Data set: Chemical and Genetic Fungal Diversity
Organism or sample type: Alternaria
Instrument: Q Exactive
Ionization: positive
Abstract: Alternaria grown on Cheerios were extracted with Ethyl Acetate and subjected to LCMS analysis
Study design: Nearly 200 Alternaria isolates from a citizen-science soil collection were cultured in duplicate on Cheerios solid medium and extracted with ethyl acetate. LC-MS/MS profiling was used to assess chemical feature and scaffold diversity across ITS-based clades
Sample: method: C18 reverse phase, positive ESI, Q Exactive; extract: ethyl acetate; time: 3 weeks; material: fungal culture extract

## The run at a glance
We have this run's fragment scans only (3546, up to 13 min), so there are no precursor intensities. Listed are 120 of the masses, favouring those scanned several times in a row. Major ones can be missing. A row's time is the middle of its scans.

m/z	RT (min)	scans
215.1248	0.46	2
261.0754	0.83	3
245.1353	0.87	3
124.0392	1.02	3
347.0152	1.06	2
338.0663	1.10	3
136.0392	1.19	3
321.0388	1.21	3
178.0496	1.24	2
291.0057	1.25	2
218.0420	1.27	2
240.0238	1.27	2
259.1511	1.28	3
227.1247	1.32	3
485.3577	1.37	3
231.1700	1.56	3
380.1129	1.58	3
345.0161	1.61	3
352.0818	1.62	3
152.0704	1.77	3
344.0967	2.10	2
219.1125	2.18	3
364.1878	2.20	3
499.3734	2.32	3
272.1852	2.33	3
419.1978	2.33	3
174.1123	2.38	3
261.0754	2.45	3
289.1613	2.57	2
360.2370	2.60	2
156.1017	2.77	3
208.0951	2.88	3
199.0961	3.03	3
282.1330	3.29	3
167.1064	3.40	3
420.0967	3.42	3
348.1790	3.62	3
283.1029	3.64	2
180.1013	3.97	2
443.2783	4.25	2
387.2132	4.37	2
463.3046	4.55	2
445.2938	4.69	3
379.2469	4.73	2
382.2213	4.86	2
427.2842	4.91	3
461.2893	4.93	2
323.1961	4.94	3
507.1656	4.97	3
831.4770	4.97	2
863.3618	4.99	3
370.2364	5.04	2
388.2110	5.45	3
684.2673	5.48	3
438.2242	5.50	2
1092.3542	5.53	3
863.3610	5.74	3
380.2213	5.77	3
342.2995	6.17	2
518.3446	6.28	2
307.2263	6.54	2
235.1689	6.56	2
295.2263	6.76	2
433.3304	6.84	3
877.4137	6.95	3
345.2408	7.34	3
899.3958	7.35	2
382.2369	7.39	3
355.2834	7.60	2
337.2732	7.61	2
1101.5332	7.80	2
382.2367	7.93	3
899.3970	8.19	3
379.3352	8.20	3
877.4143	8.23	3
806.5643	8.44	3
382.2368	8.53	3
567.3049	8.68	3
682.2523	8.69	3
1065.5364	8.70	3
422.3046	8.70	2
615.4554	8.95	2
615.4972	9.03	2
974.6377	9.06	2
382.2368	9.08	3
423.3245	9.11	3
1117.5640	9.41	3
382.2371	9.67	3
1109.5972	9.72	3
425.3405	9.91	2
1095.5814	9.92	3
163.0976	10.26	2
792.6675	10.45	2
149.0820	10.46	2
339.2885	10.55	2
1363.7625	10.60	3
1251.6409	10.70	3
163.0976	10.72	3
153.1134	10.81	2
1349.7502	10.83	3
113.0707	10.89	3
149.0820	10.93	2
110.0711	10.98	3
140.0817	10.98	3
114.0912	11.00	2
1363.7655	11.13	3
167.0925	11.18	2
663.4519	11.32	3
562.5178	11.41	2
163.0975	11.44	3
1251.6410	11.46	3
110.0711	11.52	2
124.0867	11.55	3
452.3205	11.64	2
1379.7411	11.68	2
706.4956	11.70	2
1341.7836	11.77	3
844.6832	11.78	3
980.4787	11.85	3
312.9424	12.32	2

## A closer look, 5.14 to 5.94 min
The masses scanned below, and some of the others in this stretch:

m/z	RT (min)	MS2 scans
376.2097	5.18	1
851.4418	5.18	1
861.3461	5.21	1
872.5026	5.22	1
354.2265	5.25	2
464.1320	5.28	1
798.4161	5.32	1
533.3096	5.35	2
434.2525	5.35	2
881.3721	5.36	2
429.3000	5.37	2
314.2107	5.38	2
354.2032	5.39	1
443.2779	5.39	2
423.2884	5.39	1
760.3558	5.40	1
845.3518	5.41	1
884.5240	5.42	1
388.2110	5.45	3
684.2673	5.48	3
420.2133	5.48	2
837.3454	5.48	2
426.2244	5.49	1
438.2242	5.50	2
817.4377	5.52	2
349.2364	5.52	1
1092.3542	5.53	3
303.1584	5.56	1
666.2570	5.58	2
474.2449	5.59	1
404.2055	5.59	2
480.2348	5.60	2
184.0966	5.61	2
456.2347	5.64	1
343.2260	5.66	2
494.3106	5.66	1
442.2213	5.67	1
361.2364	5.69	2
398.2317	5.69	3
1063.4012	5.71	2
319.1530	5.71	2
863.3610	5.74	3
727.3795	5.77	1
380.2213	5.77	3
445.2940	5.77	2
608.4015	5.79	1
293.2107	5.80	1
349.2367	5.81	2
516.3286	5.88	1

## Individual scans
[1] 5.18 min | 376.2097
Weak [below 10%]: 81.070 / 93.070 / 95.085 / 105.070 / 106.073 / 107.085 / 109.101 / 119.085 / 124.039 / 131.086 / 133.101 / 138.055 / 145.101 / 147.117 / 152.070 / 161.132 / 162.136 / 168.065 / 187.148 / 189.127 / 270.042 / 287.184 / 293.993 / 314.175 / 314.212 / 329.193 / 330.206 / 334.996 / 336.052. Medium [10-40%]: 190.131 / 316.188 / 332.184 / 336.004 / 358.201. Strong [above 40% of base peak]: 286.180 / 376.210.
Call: Small ions: 168.065 C8H10NO3+, 161.132 C12H17+, 152.070 C8H10NO2+, 147.117 C11H15+, 145.101 C11H13+, 138.055 C7H8NO2+, 133.101 C10H13+, 131.086 C10H11+, 124.039 C6H6NO2+, 119.085 C9H11+, 109.101 C8H13+, 107.085 C8H11+, 105.070 C8H9+, 95.085 C7H11+, 93.070 C7H9+, 81.070 C6H9+. No confident formula. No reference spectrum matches.

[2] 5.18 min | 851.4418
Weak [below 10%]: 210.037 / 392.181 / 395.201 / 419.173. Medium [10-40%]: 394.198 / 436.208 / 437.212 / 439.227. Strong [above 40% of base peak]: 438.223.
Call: [2M+Na]+ of C22H30N4O4; a weak lead is Tentoxin, CC(C)CC1NC(=O)C(C)N(C)C(=O)CNC(=O)C(=Cc2ccccc2)N(C)C1=O or something close to it. This ion alone may not settle the call. (p = 0.58)

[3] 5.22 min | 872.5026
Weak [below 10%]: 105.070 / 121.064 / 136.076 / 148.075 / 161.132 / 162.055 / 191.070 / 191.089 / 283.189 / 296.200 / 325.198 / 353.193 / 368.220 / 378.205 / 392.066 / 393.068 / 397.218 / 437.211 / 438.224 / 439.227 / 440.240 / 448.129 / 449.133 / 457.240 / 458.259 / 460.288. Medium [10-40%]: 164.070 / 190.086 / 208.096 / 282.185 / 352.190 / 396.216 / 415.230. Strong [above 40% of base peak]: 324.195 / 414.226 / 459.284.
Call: Best ion formula, uncertain: C50H70N3O10+. This ion alone may not settle the call. (p = 0.73).
Fragment ions:
459.284: C26H39N2O5+
438.224: C21H32N3O7+
414.226: C24H32NO5+
396.216: C24H30NO4+
378.205: C24H28NO3+
352.190: C22H26NO3+
324.195: C21H26NO2+
296.200: C20H26NO+
282.185: C19H24NO+
208.096: C11H14NO3+
190.086: C11H12NO2+
164.070: C9H10NO2+
162.055: C9H8NO2+
161.132: C12H17+

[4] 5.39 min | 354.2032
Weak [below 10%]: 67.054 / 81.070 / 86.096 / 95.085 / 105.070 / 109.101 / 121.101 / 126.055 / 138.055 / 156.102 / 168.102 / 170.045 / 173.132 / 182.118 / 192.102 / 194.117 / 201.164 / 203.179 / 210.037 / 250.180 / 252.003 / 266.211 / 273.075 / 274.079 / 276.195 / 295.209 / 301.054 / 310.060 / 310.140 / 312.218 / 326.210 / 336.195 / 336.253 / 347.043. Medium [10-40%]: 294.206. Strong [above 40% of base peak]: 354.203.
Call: Small ions: 173.132 C13H17+, 156.102 C8H14NO2+, 138.055 C7H8NO2+, 121.101 C9H13+, 95.085 C7H11+, 86.096 C5H12N+, 81.070 C6H9+. No confident formula. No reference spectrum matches.

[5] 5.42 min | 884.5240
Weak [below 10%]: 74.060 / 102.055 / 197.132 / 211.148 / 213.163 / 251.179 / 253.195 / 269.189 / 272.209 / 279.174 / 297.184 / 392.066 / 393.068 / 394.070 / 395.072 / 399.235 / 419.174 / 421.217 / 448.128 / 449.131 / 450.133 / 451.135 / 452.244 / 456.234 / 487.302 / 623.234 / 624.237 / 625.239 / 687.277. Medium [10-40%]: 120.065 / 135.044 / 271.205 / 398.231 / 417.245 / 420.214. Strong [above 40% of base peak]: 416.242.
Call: Small ions: 120.065 C4H10NO3+, 102.055 C4H8NO2+. No confident formula. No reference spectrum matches.

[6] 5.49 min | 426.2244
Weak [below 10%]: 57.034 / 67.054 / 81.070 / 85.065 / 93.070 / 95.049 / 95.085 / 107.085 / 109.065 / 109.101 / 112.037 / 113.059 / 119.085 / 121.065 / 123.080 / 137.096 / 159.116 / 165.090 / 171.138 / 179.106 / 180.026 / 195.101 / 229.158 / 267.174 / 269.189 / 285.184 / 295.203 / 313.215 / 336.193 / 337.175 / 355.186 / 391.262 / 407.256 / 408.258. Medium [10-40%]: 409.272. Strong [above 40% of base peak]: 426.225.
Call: Small ions: 171.138 C10H19O2+, 159.116 C12H15+, 137.096 C9H13O+, 123.080 C8H11O+, 121.065 C8H9O+, 119.085 C9H11+, 113.059 C6H9O2+, 109.101 C8H13+, 109.065 C7H9O+, 107.085 C8H11+, 95.085 C7H11+, 95.049 C6H7O+, 93.070 C7H9+, 85.065 C5H9O+, 81.070 C6H9+, 67.054 C5H7+, 57.034 C3H5O+. No confident formula. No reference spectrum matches.

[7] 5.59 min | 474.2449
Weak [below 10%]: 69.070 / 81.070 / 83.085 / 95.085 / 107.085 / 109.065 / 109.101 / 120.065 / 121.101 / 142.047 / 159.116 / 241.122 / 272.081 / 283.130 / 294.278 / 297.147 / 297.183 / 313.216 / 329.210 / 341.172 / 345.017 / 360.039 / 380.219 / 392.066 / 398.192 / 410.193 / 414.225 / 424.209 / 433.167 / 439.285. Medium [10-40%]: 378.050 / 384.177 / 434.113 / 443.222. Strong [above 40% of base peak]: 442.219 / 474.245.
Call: Best ion formula, uncertain: C24H37NNaO7+. (p = 0.51).
Fragment ions:
474.245: precursor
442.219: C23H33NNaO6+ (CH4O lost)
384.177: C20H27NNaO5+ (C4H10O2 lost)
380.219: C22H31NNaO3+ (C2H6O4 lost)
341.172: C19H26NaO4+
297.183: C18H26NaO2+
142.047: C4H9NNaO3+

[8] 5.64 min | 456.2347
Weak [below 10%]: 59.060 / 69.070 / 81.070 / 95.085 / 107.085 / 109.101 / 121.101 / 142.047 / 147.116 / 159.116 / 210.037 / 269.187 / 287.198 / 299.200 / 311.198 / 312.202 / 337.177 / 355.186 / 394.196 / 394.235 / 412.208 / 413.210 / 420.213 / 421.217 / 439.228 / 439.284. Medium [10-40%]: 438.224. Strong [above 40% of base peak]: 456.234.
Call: C24H35NNaO6+; most likely C24H35NO6 as [M+Na]+. No structure assigned. (p = 0.98).
Fragment ions:
456.234: precursor
438.224: C24H33NNaO5+ (H2O lost)
412.208: C22H31NNaO5+ (C2H4O lost)
394.235: C23H33NNaO3+ (CH2O3 lost)
355.186: C20H28NaO4+
337.177: C20H26NaO3+
311.198: C19H28NaO2+
299.200: C20H27O2+
287.198: C17H28NaO2+
269.187: C17H26NaO+
210.037: C7H9NNaO5+
159.116: C12H15+
147.116: C11H15+
142.047: C4H9NNaO3+
121.101: C9H13+
109.101: C8H13+
107.085: C8H11+
95.085: C7H11+
81.070: C6H9+
69.070: C5H9+

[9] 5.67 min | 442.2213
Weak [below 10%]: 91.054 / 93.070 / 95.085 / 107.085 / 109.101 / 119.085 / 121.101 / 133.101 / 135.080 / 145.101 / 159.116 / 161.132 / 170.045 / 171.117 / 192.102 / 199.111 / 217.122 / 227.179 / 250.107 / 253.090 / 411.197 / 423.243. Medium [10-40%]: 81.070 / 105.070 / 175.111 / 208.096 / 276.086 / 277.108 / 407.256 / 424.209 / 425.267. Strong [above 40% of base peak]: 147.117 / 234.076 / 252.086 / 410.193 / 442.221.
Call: C25H32NO6+; most likely C25H31NO6 as [M+H]+. No structure assigned. (p = 0.75).
Fragment ions:
442.221: precursor
277.108: C18H15NO2+•
276.086: C14H14NO5+
252.086: C12H14NO5+
250.107: C13H16NO4+
234.076: C12H12NO4+
227.179: C17H23+
217.122: C14H17O2+
208.096: C11H14NO3+
199.111: C14H15O+
192.102: C11H14NO2+
175.111: C12H15O+
171.117: C13H15+
170.045: C7H8NO4+
161.132: C12H17+
159.116: C12H15+
147.117: C11H15+
145.101: C11H13+
135.080: C9H11O+
133.101: C10H13+
121.101: C9H13+
119.085: C9H11+
109.101: C8H13+
107.085: C8H11+
105.070: C8H9+
95.085: C7H11+
93.070: C7H9+
91.054: C7H7+
81.070: C6H9+

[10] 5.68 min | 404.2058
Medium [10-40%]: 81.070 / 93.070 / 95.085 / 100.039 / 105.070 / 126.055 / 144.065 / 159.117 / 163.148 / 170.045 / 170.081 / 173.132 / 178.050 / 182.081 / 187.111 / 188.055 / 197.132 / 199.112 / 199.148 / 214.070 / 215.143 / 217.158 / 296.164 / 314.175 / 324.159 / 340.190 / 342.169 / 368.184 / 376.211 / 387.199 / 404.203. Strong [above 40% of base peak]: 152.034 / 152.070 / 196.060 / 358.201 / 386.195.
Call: C22H30NO6+; most likely C22H29NO6 as [M+H]+. No structure assigned. (p = 0.95).
Fragment ions:
404.203: precursor
386.195: C22H28NO5+ (H2O lost)
376.211: C21H30NO5+ (CO lost)
368.184: C22H26NO4+ (2 H2O lost)
358.201: C21H28NO4+ (CH2O2 lost)
342.169: C20H24NO4+ (C2H6O2 lost)
340.190: C21H26NO3+ (CH2O2 + H2O lost)
324.159: C20H22NO3+
314.175: C19H24NO3+ (C3H6O3 lost)
296.164: C19H22NO2+
217.158: C15H21O+
215.143: C15H19O+
214.070: C9H12NO5+
199.148: C15H19+
199.112: C14H15O+
197.132: C15H17+
196.060: C9H10NO4+
188.055: C7H10NO5+
187.111: C13H15O+
182.081: C9H12NO3+
178.050: C9H8NO3+
173.132: C13H17+
170.081: C8H12NO3+
170.045: C7H8NO4+
163.148: C12H19+
159.117: C12H15+
152.070: C8H10NO2+
152.034: C7H6NO3+
144.065: C6H10NO3+
126.055: C6H8NO2+
105.070: C8H9+
100.039: C4H6NO2+
95.085: C7H11+
93.070: C7H9+
81.070: C6H9+

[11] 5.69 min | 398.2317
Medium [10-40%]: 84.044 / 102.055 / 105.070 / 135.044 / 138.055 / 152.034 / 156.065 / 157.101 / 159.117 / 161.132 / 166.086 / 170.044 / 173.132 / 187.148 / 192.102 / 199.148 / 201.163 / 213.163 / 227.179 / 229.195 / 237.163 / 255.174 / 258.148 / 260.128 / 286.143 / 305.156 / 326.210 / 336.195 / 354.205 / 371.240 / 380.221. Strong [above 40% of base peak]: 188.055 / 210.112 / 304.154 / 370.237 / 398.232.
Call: C24H32NO4+; most likely C24H31NO4 as [M+H]+. No structure assigned. (p = 0.96).
Fragment ions:
398.232: precursor
380.221: C24H30NO3+ (H2O lost)
370.237: C23H32NO3+ (CO lost)
354.205: C22H28NO3+ (C2H4O lost)
336.195: C22H26NO2+ (C2H6O2 lost)
326.210: C21H28NO2+ (C3H4O2 lost)
304.154: C17H22NO4+ (C7H10 lost)
286.143: C17H20NO3+
260.128: C15H18NO3+
258.148: C16H20NO2+
255.174: C18H23O+
237.163: C18H21+
229.195: C17H25+
227.179: C17H23+
213.163: C16H21+
210.112: C11H16NO3+
201.163: C15H21+
199.148: C15H19+
192.102: C11H14NO2+
187.148: C14H19+
173.132: C13H17+
170.044: C7H8NO4+
166.086: C9H12NO2+
161.132: C12H17+
159.117: C12H15+
157.101: C12H13+
156.065: C7H10NO3+
152.034: C7H6NO3+
138.055: C7H8NO2+
135.044: C8H7O2+
105.070: C8H9+
102.055: C4H8NO2+
84.044: C4H6NO+
Structure candidates for C24H31NO4 [M+H]+, most likely first:
Altercrasin E, CC=CC1C=C2C=CC3CC(C)CCC3C2(C)C(=O)C12C(=O)NC(C(C)O)C2=O (0.10)
CC=CC=CC1C=CC2CC(C)C=CC2C1(C)C(O)=C1C(=O)NC(C(C)O)C1=O (in silico) (0.10)
something else (0.80)

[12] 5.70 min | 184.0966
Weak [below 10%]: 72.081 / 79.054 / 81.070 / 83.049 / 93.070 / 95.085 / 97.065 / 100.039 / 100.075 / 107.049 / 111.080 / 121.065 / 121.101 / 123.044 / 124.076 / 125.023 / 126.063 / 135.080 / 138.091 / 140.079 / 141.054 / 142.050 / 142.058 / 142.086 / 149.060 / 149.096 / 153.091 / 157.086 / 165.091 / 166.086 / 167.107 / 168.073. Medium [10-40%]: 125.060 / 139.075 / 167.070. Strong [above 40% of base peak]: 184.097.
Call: C9H14NO3+; most likely C9H13NO3 as [M+H]+. No structure assigned. (p = 0.91).
Fragment ions:
184.097: precursor
167.070: C9H11O3+ (NH3 lost)
166.086: C9H12NO2+ (H2O lost)
157.086: C8H13O3+ (HCN lost)
142.086: C7H12NO2+ (C2H2O lost)
142.050: C6H8NO3+ (C3H6 lost)
141.054: C7H9O3+ (C2H5N lost)
139.075: C8H11O2+ (CH3NO lost)
125.060: C7H9O2+ (C2H5NO lost)
124.076: C7H10NO+ (C2H4O2 lost)
121.065: C8H9O+ (CH5NO2 lost)
111.080: C7H11O+ (C2H3NO2 lost)
97.065: C6H9O+ (C3H5NO2 lost)
93.070: C7H9+ (C2H5NO3 lost)
83.049: C5H7O+
81.070: C6H9+
72.081: C4H10N+
Structure candidates for C9H13NO3 [M+H]+, most likely first:
3-Aipta, CC(=O)C1=C(O)C(C(C)C)NC1=O (0.15)
something else (0.85)

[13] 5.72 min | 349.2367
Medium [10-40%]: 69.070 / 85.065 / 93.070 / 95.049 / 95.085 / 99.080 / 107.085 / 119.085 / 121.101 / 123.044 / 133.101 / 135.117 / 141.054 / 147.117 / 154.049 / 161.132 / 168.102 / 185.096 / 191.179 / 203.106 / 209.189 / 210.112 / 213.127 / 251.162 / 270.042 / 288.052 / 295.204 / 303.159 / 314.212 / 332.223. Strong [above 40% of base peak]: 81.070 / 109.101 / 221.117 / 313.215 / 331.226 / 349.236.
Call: The ion is C21H33O4+. (p = 1.00).
Fragment ions:
349.236: precursor
331.226: C21H31O3+ (H2O lost)
313.215: C21H29O2+ (2 H2O lost)
295.204: C21H27O+ (3 H2O lost)
221.117: C13H17O3+
209.189: C14H25O+
203.106: C13H15O2+
191.179: C14H23+
185.096: C13H13O+
161.132: C12H17+
147.117: C11H15+
141.054: C7H9O3+
135.117: C10H15+
133.101: C10H13+
123.044: C7H7O2+
121.101: C9H13+
119.085: C9H11+
109.101: C8H13+
107.085: C8H11+
99.080: C6H11O+
95.085: C7H11+
95.049: C6H7O+
93.070: C7H9+
85.065: C5H9O+
81.070: C6H9+
69.070: C5H9+

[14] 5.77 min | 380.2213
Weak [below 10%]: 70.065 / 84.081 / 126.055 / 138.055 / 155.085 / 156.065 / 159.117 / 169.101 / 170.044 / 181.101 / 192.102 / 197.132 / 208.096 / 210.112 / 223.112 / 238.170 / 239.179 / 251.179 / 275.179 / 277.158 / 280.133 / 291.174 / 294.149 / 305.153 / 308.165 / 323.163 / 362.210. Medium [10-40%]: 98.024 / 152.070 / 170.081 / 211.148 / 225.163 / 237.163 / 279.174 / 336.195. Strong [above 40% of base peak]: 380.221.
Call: The ion is C24H30NO3+. (p = 0.97).
Fragment ions:
380.221: precursor
362.210: C24H28NO2+ (H2O lost)
336.195: C22H26NO2+ (C2H4O lost)
323.163: C21H23O3+ (C3H7N lost)
308.165: C20H22NO2+ (C4H8O lost)
305.153: C21H21O2+ (C3H9NO lost)
294.149: C19H20NO2+ (C5H10O lost)
291.174: C21H23O+ (C3H7NO2 lost)
280.133: C18H18NO2+
279.174: C20H23O+
277.158: C20H21O+
275.179: C21H23+
251.179: C19H23+
239.179: C18H23+
237.163: C18H21+
225.163: C17H21+
223.112: C16H15O+
211.148: C16H19+
210.112: C11H16NO3+
208.096: C11H14NO3+
197.132: C15H17+
192.102: C11H14NO2+
181.101: C14H13+
170.081: C8H12NO3+
169.101: C13H13+
159.117: C12H15+
156.065: C7H10NO3+
155.085: C12H11+
152.070: C8H10NO2+
138.055: C7H8NO2+
126.055: C6H8NO2+
98.024: C4H4NO2+
84.081: C5H10N+
70.065: C4H8N+

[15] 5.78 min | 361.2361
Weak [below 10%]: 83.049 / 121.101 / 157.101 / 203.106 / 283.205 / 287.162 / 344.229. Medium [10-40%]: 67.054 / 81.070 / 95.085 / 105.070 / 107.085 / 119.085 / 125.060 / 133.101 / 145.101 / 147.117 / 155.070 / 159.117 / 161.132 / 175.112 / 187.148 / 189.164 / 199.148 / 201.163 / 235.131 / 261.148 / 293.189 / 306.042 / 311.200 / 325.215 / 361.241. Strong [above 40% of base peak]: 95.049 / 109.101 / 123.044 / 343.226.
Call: The ion is C22H33O4+. (p = 1.00).
Fragment ions:
361.241: precursor
343.226: C22H31O3+ (H2O lost)
325.215: C22H29O2+ (2 H2O lost)
311.200: C21H27O2+
293.189: C21H25O+
283.205: C20H27O+ (C2H6O3 lost)
261.148: C16H21O3+
203.106: C13H15O2+
201.163: C15H21+
199.148: C15H19+
189.164: C14H21+
187.148: C14H19+
175.112: C12H15O+
161.132: C12H17+
159.117: C12H15+
157.101: C12H13+
155.070: C8H11O3+
147.117: C11H15+
145.101: C11H13+
133.101: C10H13+
125.060: C7H9O2+
123.044: C7H7O2+
121.101: C9H13+
119.085: C9H11+
109.101: C8H13+
107.085: C8H11+
105.070: C8H9+
95.085: C7H11+
95.049: C6H7O+
83.049: C5H7O+
81.070: C6H9+
67.054: C5H7+

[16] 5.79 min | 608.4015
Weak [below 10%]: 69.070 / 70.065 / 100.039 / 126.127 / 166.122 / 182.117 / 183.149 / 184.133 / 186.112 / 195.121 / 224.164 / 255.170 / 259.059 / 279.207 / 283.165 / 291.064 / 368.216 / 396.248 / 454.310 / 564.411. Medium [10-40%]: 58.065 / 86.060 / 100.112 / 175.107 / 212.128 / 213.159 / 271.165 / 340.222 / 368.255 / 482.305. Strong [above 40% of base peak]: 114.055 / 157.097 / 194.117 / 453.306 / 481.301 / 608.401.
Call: C31H54N5O7+; most likely C31H53N5O7 as [M+H]+. No structure assigned. (p = 1.00).
Fragment ions:
608.401: precursor
481.301: C24H41N4O6+
453.306: C23H41N4O5+
340.222: C17H30N3O4+
283.165: C14H23N2O4+
279.207: C16H27N2O2+
271.165: C13H23N2O4+
255.170: C13H23N2O3+
224.164: C13H22NO2+
213.159: C11H21N2O2+
212.128: C11H18NO3+
194.117: C11H16NO2+
184.133: C10H18NO2+
182.117: C10H16NO2+
175.107: C7H15N2O3+
166.122: C10H16NO+
157.097: C7H13N2O2+
114.055: C5H8NO2+
100.112: C6H14N+
86.060: C4H8NO+
70.065: C4H8N+
58.065: C3H8N+
Structure candidates for C31H53N5O7 [M+H]+, most likely first:
CCC(C)C1NC(=O)C2CCCN2C(=O)C(C(C)CC)OC(=O)CCNC(=O)C(C)N(C)C(=O)C(C(C)CC)N(C)C1=O (0.07)
CCC(C)C1N=C(O)C2CCCN2C(=O)C(CC(C)C)OC(=O)CCN=C(O)C(C)N(C)C(=O)C(C(C)CC)N(C)C1=O (0.06)
something else (0.87)

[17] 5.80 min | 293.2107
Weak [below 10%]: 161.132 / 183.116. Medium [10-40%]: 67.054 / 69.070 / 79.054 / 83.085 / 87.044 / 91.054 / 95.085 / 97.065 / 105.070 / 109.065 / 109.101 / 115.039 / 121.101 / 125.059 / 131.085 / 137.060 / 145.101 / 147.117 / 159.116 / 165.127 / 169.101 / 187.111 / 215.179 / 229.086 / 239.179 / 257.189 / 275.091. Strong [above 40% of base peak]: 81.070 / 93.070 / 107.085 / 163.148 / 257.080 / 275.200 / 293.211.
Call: The ion is C18H29O3+. (p = 1.00).
Fragment ions:
293.211: precursor
275.200: C18H27O2+ (H2O lost)
257.189: C18H25O+ (2 H2O lost)
239.179: C18H23+ (3 H2O lost)
215.179: C16H23+ (C2H6O3 lost)
165.127: C11H17O+
163.148: C12H19+
161.132: C12H17+
159.116: C12H15+
147.117: C11H15+
145.101: C11H13+
137.060: C8H9O2+
131.085: C10H11+
125.059: C7H9O2+
121.101: C9H13+
115.039: C5H7O3+
109.101: C8H13+
109.065: C7H9O+
107.085: C8H11+
105.070: C8H9+
97.065: C6H9O+
95.085: C7H11+
93.070: C7H9+
91.054: C7H7+
87.044: C4H7O2+
83.085: C6H11+
81.070: C6H9+
79.054: C6H7+
69.070: C5H9+
67.054: C5H7+

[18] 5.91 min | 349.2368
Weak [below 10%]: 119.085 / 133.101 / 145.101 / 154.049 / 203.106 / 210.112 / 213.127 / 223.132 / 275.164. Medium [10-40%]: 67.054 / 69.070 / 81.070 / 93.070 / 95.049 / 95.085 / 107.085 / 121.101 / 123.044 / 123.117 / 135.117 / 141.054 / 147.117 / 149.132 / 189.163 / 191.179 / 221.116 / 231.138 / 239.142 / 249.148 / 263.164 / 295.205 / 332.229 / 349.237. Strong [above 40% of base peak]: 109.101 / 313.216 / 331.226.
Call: The ion is C21H33O4+. (p = 1.00).
Fragment ions:
349.237: precursor
331.226: C21H31O3+ (H2O lost)
313.216: C21H29O2+ (2 H2O lost)
295.205: C21H27O+ (3 H2O lost)
275.164: C17H23O3+ (C4H10O lost)
263.164: C16H23O3+ (C5H10O lost)
249.148: C15H21O3+
231.138: C15H19O2+
223.132: C13H19O3+
221.116: C13H17O3+
203.106: C13H15O2+
191.179: C14H23+
189.163: C14H21+
149.132: C11H17+
147.117: C11H15+
145.101: C11H13+
141.054: C7H9O3+
135.117: C10H15+
133.101: C10H13+
123.117: C9H15+
123.044: C7H7O2+
121.101: C9H13+
119.085: C9H11+
109.101: C8H13+
107.085: C8H11+
95.085: C7H11+
95.049: C6H7O+
93.070: C7H9+
81.070: C6H9+
69.070: C5H9+
67.054: C5H7+

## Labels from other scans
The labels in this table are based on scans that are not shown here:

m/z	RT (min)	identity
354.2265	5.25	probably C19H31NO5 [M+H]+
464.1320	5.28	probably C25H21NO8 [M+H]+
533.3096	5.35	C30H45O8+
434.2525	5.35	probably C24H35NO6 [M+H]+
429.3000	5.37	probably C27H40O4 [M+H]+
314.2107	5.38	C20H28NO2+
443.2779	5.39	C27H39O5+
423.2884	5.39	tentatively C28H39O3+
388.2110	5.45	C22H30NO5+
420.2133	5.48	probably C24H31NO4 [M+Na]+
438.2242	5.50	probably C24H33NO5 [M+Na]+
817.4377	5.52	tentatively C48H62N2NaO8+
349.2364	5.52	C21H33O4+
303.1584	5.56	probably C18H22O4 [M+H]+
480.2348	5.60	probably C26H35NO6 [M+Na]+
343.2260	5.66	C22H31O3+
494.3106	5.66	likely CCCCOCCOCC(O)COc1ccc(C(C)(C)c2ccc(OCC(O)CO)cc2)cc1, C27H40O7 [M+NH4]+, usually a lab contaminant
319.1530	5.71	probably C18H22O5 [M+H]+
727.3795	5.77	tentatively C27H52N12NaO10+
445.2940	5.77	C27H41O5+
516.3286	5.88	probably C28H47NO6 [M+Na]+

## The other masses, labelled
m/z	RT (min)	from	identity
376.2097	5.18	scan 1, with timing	probably [M+Na]+ of the molecule that gives 354.2265 (C19H31NO5)
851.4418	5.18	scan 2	tentatively Tentoxin or an isomer, C22H30N4O4 [2M+Na]+
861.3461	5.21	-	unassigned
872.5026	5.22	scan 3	tentatively C50H70N3O10+
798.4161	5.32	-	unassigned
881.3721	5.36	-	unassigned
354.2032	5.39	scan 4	unassigned
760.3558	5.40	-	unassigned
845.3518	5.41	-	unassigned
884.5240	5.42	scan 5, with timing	probably [2M+NH4]+ of the molecule that gives 434.2525 (C24H35NO6)
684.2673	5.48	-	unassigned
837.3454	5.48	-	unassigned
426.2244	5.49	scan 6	unassigned
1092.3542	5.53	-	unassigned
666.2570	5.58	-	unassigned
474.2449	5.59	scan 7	tentatively C24H37NNaO7+
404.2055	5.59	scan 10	probably C22H29NO6 [M+H]+
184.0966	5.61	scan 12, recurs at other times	probably C9H13NO3 [M+H]+ (perhaps background, or a peak's tail)
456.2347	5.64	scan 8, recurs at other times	probably C24H35NO6 [M+Na]+ (perhaps background, or a peak's tail)
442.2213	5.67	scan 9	probably C25H31NO6 [M+H]+
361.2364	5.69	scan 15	C22H33O4+
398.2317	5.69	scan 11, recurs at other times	probably C24H31NO4 [M+H]+ (perhaps background, or a peak's tail)
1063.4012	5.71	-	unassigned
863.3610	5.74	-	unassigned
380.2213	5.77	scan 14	C24H30NO3+
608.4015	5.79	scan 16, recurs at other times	probably C31H53N5O7 [M+H]+ (perhaps background, or a peak's tail)
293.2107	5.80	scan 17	C18H29O3+
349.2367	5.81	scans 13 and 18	C21H33O4+

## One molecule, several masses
- At 5.25 min, 2 masses probably come from one molecule, C19H31NO5: 354.2265 [M+H]+ and 376.2097 [M+Na]+.
- At 5.35 min, 2 masses probably come from one molecule, C24H35NO6: 434.2525 [M+H]+ and 884.5240 [2M+NH4]+.